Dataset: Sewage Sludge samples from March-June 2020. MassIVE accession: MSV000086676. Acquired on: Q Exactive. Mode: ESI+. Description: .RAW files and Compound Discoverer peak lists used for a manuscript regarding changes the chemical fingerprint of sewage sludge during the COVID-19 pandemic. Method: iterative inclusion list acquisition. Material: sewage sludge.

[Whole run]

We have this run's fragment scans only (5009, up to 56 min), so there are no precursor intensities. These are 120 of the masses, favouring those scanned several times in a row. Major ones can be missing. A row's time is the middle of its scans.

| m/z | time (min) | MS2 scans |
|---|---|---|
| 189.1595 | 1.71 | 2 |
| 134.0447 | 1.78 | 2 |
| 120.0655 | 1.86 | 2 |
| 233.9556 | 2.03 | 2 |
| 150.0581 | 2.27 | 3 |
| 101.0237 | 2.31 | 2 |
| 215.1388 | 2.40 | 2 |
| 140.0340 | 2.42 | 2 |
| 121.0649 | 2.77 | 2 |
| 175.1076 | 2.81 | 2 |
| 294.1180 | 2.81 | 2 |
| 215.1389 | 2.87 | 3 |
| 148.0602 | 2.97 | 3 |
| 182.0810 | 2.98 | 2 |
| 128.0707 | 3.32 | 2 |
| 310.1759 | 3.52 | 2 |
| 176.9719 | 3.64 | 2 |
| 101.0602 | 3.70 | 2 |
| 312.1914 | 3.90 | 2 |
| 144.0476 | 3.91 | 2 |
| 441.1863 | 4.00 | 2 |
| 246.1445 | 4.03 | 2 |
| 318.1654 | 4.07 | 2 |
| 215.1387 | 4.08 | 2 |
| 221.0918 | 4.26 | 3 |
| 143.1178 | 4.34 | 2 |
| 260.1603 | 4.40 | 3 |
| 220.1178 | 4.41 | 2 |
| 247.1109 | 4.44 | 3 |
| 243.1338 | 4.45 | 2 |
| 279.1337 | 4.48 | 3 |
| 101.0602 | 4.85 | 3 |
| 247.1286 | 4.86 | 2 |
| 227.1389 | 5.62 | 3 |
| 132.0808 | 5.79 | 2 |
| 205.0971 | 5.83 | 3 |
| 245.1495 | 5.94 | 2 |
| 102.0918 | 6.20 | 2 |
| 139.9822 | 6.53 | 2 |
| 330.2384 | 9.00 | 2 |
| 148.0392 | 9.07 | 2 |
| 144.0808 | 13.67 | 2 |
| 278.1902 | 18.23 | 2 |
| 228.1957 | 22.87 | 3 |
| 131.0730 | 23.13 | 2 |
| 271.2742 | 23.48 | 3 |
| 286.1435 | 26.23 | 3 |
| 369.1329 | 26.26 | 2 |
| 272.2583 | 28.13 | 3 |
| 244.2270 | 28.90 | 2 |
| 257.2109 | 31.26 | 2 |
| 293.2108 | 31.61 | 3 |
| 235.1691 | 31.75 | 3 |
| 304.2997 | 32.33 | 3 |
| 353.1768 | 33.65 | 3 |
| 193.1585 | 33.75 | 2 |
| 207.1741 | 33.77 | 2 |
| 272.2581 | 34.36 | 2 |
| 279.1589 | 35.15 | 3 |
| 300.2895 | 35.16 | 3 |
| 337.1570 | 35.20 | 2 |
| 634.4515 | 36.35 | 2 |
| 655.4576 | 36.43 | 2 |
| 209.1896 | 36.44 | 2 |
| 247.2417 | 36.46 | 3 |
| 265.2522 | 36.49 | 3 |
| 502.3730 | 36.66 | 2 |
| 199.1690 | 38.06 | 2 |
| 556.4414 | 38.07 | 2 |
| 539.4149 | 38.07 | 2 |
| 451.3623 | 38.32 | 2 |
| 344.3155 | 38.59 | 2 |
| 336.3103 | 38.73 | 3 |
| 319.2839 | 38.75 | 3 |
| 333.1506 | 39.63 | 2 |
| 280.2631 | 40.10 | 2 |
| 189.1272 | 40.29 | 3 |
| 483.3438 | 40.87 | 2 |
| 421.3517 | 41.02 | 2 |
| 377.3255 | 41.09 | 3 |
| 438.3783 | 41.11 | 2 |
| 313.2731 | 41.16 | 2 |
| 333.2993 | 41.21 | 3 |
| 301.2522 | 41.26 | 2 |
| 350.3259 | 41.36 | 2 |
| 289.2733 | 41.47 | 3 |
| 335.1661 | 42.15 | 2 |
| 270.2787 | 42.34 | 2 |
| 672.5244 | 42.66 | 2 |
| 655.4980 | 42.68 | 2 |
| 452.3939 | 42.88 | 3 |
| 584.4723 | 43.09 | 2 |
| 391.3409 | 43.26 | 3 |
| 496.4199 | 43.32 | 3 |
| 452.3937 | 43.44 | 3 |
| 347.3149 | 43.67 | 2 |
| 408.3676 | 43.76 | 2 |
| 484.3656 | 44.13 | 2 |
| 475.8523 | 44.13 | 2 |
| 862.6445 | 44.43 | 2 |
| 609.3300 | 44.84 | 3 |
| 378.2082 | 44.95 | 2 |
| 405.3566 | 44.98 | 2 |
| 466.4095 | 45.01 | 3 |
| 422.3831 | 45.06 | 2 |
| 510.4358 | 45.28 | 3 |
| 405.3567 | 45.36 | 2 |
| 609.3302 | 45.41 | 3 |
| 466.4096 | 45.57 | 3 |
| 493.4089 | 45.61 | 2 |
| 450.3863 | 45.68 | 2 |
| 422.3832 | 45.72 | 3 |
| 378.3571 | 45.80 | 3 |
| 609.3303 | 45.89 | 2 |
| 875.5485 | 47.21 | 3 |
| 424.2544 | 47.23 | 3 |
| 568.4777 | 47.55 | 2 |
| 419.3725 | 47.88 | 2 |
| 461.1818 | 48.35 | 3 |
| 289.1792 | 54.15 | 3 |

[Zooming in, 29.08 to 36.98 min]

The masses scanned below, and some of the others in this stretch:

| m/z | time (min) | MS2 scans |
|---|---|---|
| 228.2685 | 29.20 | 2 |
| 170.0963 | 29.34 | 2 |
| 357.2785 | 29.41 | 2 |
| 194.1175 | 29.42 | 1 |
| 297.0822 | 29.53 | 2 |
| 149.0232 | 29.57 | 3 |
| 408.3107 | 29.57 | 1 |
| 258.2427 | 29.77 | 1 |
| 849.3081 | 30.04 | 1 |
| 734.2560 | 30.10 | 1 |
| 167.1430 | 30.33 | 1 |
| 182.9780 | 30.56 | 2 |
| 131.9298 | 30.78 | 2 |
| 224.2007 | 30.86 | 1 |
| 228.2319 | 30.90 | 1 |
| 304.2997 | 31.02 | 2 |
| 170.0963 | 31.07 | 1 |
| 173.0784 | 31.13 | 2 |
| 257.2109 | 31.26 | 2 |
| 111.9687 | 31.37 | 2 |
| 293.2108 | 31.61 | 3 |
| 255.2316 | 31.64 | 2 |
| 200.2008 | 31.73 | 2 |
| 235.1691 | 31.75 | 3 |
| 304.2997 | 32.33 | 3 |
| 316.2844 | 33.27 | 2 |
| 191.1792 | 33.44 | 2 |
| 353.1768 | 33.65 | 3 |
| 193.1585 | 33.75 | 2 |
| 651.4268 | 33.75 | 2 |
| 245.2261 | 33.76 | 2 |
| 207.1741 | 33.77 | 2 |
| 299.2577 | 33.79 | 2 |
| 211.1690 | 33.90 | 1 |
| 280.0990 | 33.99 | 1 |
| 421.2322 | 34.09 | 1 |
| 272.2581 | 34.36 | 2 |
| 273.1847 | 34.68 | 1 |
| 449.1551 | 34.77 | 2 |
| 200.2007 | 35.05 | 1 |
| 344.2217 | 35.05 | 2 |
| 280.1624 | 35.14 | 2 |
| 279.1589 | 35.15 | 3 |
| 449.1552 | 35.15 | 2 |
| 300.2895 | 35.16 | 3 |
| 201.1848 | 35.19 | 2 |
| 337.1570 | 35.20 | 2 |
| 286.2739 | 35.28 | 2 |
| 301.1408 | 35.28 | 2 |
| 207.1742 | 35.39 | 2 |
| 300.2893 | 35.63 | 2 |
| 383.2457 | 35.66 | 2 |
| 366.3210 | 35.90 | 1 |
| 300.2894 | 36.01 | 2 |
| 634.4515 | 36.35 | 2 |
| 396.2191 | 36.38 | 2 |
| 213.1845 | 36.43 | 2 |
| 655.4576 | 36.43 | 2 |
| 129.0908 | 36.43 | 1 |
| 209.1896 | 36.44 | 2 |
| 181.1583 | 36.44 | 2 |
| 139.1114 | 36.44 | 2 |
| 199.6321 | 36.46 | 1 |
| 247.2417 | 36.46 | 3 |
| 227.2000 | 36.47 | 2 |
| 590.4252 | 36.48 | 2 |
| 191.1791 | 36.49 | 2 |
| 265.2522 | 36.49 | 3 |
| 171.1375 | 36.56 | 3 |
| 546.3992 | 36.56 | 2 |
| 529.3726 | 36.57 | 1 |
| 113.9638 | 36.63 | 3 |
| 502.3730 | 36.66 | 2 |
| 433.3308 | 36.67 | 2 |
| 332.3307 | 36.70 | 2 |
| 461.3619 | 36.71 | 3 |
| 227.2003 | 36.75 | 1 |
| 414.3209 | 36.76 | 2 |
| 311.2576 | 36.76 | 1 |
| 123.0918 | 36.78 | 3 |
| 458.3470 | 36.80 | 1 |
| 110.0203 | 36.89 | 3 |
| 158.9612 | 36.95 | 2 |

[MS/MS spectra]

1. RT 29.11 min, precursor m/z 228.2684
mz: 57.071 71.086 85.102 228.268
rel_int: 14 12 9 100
Composition C15H34N+; not identified further. Class: Organonitrogen compounds.

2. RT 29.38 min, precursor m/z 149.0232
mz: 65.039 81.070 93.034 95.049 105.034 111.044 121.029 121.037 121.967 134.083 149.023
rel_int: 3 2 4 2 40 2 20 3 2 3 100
Composition C8H5O3+; not identified further. Possibly formed in the source.

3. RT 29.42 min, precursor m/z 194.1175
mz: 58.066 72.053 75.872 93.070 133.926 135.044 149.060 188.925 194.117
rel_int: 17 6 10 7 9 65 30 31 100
Composition C11H16NO2+; not identified further.
Candidates for C11H15NO2 [M+H]+, with the chance of each:
  3,4-Methylenedioxy-N-methylamphetamine (MDMA), CNC(C)Cc1ccc2c(c1)OCO2: 0.41
  1,3-Benzodioxolylbutanamine, CCC(N)Cc1ccc2c(c1)OCO2: 0.07
  Lobivine, CN(C)CCc1ccc2c(c1)OCO2: 0.06
  3,4-Methylenedioxyphentermine, CC(C)(N)Cc1ccc2c(c1)OCO2: 0.04
  not listed: 0.42

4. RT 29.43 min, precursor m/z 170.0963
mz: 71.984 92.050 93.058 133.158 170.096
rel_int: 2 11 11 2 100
Composition C12H12N+; not identified further.

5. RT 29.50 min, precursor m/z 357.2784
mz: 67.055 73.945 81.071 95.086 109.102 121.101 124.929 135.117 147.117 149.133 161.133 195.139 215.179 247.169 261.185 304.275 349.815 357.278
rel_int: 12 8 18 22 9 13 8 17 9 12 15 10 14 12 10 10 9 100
Composition C24H37O2+; not identified further.

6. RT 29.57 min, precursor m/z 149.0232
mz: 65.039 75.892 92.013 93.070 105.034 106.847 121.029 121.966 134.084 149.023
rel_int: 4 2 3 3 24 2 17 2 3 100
Composition C8H5O3+; not identified further. Possibly formed in the source.

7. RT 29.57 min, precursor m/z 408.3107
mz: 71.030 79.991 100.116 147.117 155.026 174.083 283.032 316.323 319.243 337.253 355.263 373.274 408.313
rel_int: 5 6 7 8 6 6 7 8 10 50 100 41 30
Composition C24H42NO4+; not identified further.

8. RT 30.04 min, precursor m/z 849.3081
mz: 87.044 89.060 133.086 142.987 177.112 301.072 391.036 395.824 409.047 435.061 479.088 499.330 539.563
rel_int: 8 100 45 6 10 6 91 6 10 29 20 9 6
Small ions: 133.086 C6H13O3+, 89.060 C4H9O2+, 87.044 C4H7O2+. Commonly read as 133.086 (polyethylene glycol unit), 89.060 (polyethylene glycol unit), though other structures fit. No confident formula. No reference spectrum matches.

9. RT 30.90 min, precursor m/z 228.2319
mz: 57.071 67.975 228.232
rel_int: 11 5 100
Composition C14H30NO+; not identified further. This scan alone may not settle the call.

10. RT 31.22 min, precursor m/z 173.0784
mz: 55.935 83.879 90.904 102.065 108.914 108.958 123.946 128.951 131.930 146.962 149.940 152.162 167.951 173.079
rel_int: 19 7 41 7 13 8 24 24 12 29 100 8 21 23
Reads as inorganic or metal-containing ion.

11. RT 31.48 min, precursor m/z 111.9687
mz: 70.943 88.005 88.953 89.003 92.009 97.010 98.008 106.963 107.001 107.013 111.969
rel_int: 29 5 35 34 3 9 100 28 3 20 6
Reads as inorganic or metal-containing ion. This scan alone may not settle the call.

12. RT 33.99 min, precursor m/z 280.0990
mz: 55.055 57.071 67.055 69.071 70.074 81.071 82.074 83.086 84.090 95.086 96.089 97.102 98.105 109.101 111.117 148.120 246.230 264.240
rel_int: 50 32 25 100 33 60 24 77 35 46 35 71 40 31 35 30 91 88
Small ions: 111.117 C8H15+, 97.102 C7H13+, 95.086 C7H11+, 83.086 C6H11+, 81.071 C6H9+. No confident formula. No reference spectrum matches.

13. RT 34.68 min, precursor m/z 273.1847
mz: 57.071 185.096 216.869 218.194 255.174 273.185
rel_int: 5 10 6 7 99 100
Neutral losses: H2O to 255.174. C18H25O2+; most likely C18H24O2 as [M+H]+. No structure assigned.

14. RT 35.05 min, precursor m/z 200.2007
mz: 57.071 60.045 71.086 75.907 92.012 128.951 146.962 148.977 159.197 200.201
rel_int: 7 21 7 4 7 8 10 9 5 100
C12H26NO+; most likely C12H25NO as [M+H]+. No structure assigned.

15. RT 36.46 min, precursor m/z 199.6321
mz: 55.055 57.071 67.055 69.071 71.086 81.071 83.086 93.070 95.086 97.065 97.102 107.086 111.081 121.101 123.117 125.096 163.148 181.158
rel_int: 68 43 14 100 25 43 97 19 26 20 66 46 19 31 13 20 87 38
No confident formula. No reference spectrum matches.

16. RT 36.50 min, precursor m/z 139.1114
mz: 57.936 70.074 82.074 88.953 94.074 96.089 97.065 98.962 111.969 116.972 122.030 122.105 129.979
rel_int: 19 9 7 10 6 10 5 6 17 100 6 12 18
Composition C9H15O+; not identified further. This scan alone may not settle the call. Much of the strong signal is not assigned to this ion.

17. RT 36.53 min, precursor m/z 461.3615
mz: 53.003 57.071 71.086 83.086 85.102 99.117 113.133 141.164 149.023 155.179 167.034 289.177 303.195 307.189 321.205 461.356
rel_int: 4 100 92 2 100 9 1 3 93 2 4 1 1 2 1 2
[M+H]+ of C29H48O4; a weak lead is CC(C)CCCCCCCCOC(=O)c1ccccc1C(=O)OCCCCCCCC(C)C or something close to it. Class: Benzene and substituted derivatives.
Candidates for C29H48O4 [M+H]+, with the chance of each:
  CC(C)CCCCCCCCOC(=O)c1ccccc1C(=O)OCCCCCCCC(C)C: 0.16
  1-O-decyl 2-O-undecyl benzene-1,2-dicarboxylate, CCCCCCCCCCCOC(=O)c1ccccc1C(=O)OCCCCCCCCCC: 0.08
  CC(C)CCCCCCCCCCOC(=O)c1ccccc1C(=O)OCCCCCC(C)C: 0.05
  1-O-decyl 2-O-(9-methyldecyl) benzene-1,2-dicarboxylate, CCCCCCCCCCOC(=O)c1ccccc1C(=O)OCCCCCCCCC(C)C: 0.04
  2-O-(8-methylnonyl) 1-O-undecyl benzene-1,2-dicarboxylate, CCCCCCCCCCCOC(=O)c1ccccc1C(=O)OCCCCCCCC(C)C: 0.03
  not listed: 0.64

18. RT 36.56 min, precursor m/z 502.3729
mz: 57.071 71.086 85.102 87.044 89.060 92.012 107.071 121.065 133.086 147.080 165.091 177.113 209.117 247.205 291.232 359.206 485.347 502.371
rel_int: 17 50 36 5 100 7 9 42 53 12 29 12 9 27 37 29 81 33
C27H52NO7+; most likely C27H48O7 as [M+NH4]+. No structure assigned.
Candidates for C27H48O7 [M+NH4]+, with the chance of each:
  CCCCCCC(C)(C)c1ccc(OCCOCCOCCOCCOCCOCCO)cc1: 0.21
  CCCCCCCCCc1ccc(OCCOCCOCCOCCOCCOCCO)cc1: 0.14
  not listed: 0.65

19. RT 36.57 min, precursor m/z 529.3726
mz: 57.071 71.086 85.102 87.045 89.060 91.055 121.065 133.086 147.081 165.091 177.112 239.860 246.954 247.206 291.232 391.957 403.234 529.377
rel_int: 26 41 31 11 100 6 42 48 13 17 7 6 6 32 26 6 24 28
[M+H]+ of C29H52O8; a weak lead is CCCCCCCCCc1ccc(OCCOCCOCCOCCOCCOCCOCCO)cc1 or something close to it. Class: Phenol ethers.
Candidates for C29H52O8 [M+H]+, with the chance of each:
  CCCCCCCCCc1ccc(OCCOCCOCCOCCOCCOCCOCCO)cc1: 0.43
  CCCCCCC(C)(C)c1ccc(OCCOCCOCCOCCOCCOCCOCCO)cc1: 0.05
  CCCCCCCCCc1ccccc1OCCOCCOCCOCCOCCOCCOCCO: 0.03
  not listed: 0.49

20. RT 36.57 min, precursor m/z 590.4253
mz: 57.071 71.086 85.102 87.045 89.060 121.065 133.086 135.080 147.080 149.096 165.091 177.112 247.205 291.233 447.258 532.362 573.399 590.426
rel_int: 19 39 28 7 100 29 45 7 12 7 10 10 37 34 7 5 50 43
[M+NH4]+ of C31H56O9; a weak lead is CCCCCCCCCc1ccc(OCCOCCOCCOCCOCCOCCOCCOCCO)cc1 or something close to it. Class: Phenol ethers.
Candidates for C31H56O9 [M+NH4]+, with the chance of each:
  CCCCCCCCCc1ccc(OCCOCCOCCOCCOCCOCCOCCOCCO)cc1: 0.42
  CCCCCCC(C)(C)c1ccc(OCCOCCOCCOCCOCCOCCOCCOCCO)cc1: 0.07
  CCC(C)CCC(CC)c1ccc(OCCOCCOCCOCCOCCOCCOCCOCCO)cc1: 0.03
  not listed: 0.48

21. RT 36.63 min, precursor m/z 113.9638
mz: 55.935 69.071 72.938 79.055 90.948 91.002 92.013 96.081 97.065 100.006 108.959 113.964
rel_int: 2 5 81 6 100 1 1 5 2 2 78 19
Reads as iron adduct ion (FeC2H4NO+).

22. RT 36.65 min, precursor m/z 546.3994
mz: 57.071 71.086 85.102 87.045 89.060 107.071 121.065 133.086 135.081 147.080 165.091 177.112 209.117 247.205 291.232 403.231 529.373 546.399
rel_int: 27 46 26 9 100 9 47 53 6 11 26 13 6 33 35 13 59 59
Elutes with scan 19, and together they fit one molecule, C29H52O8, as [M+H]+ there and [M+NH4]+ here. Tentatively CCCCCCCCCc1ccc(OCCOCCOCCOCCOCCOCCOCCO)cc1 (C29H52O8, [M+NH4]+). Class: Phenol ethers.
Candidates for C29H52O8 [M+NH4]+, with the chance of each:
  CCCCCCCCCc1ccc(OCCOCCOCCOCCOCCOCCOCCO)cc1: 0.56
  CCCCCCC(C)(C)c1ccc(OCCOCCOCCOCCOCCOCCOCCO)cc1: 0.09
  CCC(C)CCC(CC)c1ccc(OCCOCCOCCOCCOCCOCCOCCO)cc1: 0.04
  not listed: 0.31

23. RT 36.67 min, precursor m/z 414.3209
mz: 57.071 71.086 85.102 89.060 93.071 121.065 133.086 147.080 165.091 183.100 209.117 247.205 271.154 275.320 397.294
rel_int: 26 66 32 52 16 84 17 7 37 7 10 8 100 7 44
Composition C23H44NO5+; not identified further.

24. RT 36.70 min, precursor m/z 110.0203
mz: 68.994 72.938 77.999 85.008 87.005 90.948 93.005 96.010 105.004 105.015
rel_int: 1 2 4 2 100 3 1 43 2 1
Reads as inorganic or metal-containing ion.

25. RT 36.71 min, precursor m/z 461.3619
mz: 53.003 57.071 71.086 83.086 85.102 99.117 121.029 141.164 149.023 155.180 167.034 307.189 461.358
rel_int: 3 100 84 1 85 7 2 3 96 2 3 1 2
[M+H]+ of C29H48O4; a weak lead is CC(C)CCCCCCCCOC(=O)c1ccccc1C(=O)OCCCCCCCC(C)C or something close to it. Class: Benzene and substituted derivatives.
Candidates for C29H48O4 [M+H]+, with the chance of each:
  CC(C)CCCCCCCCOC(=O)c1ccccc1C(=O)OCCCCCCCC(C)C: 0.16
  1-O-decyl 2-O-undecyl benzene-1,2-dicarboxylate, CCCCCCCCCCCOC(=O)c1ccccc1C(=O)OCCCCCCCCCC: 0.08
  CC(C)CCCCCCCCCCOC(=O)c1ccccc1C(=O)OCCCCCC(C)C: 0.05
  1-O-decyl 2-O-(9-methyldecyl) benzene-1,2-dicarboxylate, CCCCCCCCCCOC(=O)c1ccccc1C(=O)OCCCCCCCCC(C)C: 0.04
  2-O-(8-methylnonyl) 1-O-undecyl benzene-1,2-dicarboxylate, CCCCCCCCCCCOC(=O)c1ccccc1C(=O)OCCCCCCCC(C)C: 0.03
  not listed: 0.64

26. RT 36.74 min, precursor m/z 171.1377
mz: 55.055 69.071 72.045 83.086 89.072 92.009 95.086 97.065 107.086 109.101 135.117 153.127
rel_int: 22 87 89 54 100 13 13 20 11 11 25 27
Neutral losses: H2O to 153.127, 2 H2O to 135.117. C10H19O2+; most likely C10H18O2 as [M+H]+. No structure assigned.
Candidates for C10H18O2 [M+H]+, with the chance of each:
  3-hexenyl butyrate, CCC=CCCOC(=O)CCC: 0.24
  delta-Decalactone, CCCCCC1CCCC(=O)O1: 0.10
  Citronellic acid, CC(C)=CCCC(C)CC(=O)O: 0.06
  3Z-Hexenyl isobutyrate, CCC=CCCOC(=O)C(C)C: 0.04
  not listed: 0.56

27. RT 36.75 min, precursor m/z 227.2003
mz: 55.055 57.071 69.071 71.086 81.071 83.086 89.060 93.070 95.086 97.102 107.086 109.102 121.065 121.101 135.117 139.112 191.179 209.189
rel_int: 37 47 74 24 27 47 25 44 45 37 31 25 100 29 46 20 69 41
Neutral losses: H2O to 209.189, 2 H2O to 191.179. Composition C14H27O2+; not identified further. Class: Fatty Acyls.

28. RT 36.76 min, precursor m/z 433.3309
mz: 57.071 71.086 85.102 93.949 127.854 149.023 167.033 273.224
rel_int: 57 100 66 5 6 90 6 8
C27H45O4+; most likely C27H44O4 as [M+H]+. No structure assigned. Class: Benzene and substituted derivatives.
Candidates for C27H44O4 [M+H]+, with the chance of each:
  CC(C)CCCCCCCOC(=O)c1ccccc1C(=O)OCCCCCCC(C)C: 0.14
  2-O-decyl 1-O-nonyl benzene-1,2-dicarboxylate, CCCCCCCCCCOC(=O)c1ccccc1C(=O)OCCCCCCCCC: 0.09
  not listed: 0.77

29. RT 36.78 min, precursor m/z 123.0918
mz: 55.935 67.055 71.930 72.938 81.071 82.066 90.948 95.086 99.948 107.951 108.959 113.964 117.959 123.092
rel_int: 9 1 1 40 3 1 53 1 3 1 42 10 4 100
Reads as inorganic or metal-containing ion. This scan alone may not settle the call.

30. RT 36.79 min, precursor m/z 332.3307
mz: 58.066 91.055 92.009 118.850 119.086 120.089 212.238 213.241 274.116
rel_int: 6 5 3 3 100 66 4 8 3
Likely dodecyl-[(4-ethylphenyl)methyl]-dimethylazanium, CCCCCCCCCCCC[N+](C)(C)Cc1ccc(CC)cc1 or a close isomer (C23H42N, [M]+). Class: Benzene and substituted derivatives.

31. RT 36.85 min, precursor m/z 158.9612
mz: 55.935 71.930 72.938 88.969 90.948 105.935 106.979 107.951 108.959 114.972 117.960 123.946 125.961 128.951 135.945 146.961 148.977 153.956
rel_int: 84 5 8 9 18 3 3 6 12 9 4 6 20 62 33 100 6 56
Reads as inorganic or metal-containing ion.

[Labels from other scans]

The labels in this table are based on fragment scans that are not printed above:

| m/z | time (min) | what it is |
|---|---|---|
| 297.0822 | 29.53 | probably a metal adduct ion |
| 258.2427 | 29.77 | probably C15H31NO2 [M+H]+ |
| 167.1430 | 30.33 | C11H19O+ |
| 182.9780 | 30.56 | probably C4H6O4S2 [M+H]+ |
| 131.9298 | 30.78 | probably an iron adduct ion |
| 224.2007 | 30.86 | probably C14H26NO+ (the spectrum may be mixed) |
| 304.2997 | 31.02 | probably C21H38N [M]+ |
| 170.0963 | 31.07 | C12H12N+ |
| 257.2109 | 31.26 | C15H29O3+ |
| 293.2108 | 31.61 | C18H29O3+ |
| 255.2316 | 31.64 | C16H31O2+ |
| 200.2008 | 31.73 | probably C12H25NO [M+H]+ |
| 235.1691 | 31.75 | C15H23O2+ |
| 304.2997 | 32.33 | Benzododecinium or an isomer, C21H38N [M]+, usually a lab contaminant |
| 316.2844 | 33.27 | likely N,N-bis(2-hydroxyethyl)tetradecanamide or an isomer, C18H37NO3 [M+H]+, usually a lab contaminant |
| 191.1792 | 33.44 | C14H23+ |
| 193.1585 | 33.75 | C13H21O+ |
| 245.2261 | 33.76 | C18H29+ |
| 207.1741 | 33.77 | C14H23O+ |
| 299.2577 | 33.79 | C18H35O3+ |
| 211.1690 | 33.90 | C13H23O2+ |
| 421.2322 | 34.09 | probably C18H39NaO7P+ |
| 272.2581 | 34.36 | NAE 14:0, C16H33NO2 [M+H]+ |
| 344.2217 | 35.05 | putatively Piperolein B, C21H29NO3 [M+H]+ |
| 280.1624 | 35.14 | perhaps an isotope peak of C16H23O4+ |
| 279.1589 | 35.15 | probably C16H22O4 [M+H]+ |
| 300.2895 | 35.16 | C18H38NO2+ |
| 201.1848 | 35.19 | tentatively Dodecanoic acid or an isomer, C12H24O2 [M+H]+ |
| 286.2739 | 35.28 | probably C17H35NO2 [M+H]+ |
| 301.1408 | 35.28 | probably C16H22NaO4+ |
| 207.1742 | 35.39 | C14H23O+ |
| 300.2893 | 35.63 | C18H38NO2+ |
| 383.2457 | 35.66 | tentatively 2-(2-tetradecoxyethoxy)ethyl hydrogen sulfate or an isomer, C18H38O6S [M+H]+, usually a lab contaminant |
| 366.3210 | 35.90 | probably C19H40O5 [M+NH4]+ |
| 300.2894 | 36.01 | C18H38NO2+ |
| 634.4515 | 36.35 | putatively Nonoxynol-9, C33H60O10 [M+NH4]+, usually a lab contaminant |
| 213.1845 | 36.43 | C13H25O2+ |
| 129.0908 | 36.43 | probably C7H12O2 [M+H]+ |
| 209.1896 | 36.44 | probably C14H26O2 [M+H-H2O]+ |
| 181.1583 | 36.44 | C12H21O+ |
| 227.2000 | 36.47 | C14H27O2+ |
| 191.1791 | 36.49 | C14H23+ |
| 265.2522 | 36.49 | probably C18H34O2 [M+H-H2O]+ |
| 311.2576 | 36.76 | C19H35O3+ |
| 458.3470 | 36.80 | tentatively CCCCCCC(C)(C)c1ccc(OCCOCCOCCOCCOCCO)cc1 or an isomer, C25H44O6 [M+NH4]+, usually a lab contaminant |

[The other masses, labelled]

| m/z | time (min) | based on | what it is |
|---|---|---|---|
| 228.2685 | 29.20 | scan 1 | C15H34N+ |
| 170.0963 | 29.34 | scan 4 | C12H12N+ |
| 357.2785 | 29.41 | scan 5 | C24H37O2+ |
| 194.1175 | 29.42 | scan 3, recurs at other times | C11H16NO2+ (perhaps background, or a peak's tail) |
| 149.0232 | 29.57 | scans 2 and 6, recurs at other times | C8H5O3+ (perhaps background, or a peak's tail) |
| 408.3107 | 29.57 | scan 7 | probably C24H42NO4+ |
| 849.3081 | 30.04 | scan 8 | unknown |
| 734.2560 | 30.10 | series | probably an ethoxylated polymer, in a series with steps of C2H4O |
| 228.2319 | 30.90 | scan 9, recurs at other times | probably C14H30NO+ (perhaps background, or a peak's tail) |
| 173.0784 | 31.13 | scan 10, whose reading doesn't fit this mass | unknown |
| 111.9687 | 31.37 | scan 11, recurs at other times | probably an inorganic or metal-containing ion (perhaps background, or a peak's tail) |
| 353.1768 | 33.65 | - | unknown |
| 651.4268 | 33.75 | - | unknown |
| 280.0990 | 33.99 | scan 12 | unknown |
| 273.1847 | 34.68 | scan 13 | probably C18H24O2 [M+H]+ |
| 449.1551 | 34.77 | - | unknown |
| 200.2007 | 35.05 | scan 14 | probably C12H25NO [M+H]+ |
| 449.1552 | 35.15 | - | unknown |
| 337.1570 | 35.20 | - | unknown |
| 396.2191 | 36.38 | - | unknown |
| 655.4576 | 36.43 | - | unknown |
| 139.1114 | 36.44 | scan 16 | probably C9H15O+ (the spectrum may be mixed) |
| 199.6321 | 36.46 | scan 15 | unknown |
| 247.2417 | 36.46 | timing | probably [M+H-2H2O]+ of the molecule that gives 265.2522 (C18H34O2) |
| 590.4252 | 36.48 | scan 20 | tentatively CCCCCCCCCc1ccc(OCCOCCOCCOCCOCCOCCOCCOCCO)cc1 or an isomer, C31H56O9 [M+NH4]+, usually a lab contaminant |
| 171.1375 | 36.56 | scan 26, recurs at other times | probably C10H18O2 [M+H]+ (perhaps background, or a peak's tail) |
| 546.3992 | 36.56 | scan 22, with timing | probably [M+NH4]+ of the molecule that gives 529.3726 (tentatively CCCCCCCCCc1ccc(OCCOCCOCCOCCOCCOCCOCCO)cc1 or an isomer), usually a lab contaminant |
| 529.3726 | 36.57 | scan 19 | tentatively CCCCCCCCCc1ccc(OCCOCCOCCOCCOCCOCCOCCO)cc1 or an isomer, C29H52O8 [M+H]+, usually a lab contaminant |
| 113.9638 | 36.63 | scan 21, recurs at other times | probably an iron adduct ion (perhaps background, or a peak's tail) |
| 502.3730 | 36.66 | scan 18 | probably C27H48O7 [M+NH4]+, in a PEG-type series, so probably a contaminant |
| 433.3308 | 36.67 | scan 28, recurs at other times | probably C27H44O4 [M+H]+ (perhaps background, or a peak's tail) |
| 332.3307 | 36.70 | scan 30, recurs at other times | likely dodecyl-[(4-ethylphenyl)methyl]-dimethylazanium or an isomer, C23H42N [M]+, usually a lab contaminant (perhaps background, or a peak's tail) |
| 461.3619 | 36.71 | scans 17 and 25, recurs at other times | tentatively CC(C)CCCCCCCCOC(=O)c1ccccc1C(=O)OCCCCCCCC(C)C or an isomer, C29H48O4 [M+H]+, usually a lab contaminant (perhaps background, or a peak's tail) |
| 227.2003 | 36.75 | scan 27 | C14H27O2+ |
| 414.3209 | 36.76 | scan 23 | C23H44NO5+, in a PEG-type series, so probably a contaminant |
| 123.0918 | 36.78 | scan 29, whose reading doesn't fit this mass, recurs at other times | unknown (perhaps background, or a peak's tail) |
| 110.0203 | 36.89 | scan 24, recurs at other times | probably an inorganic or metal-containing ion (perhaps background, or a peak's tail) |
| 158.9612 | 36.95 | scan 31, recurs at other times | probably an inorganic or metal-containing ion (perhaps background, or a peak's tail) |

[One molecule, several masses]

- At 36.49 min, 2 masses probably come from one molecule, C18H34O2: 265.2522 [M+H-H2O]+ and 247.2417 [M+H-2H2O]+.
- At 36.57 min, 2 masses probably come from one molecule, tentatively CCCCCCCCCc1ccc(OCCOCCOCCOCCOCCOCCOCCO)cc1 or an isomer (C29H52O8), usually a lab contaminant: 529.3726 [M+H]+ and 546.3992 [M+NH4]+.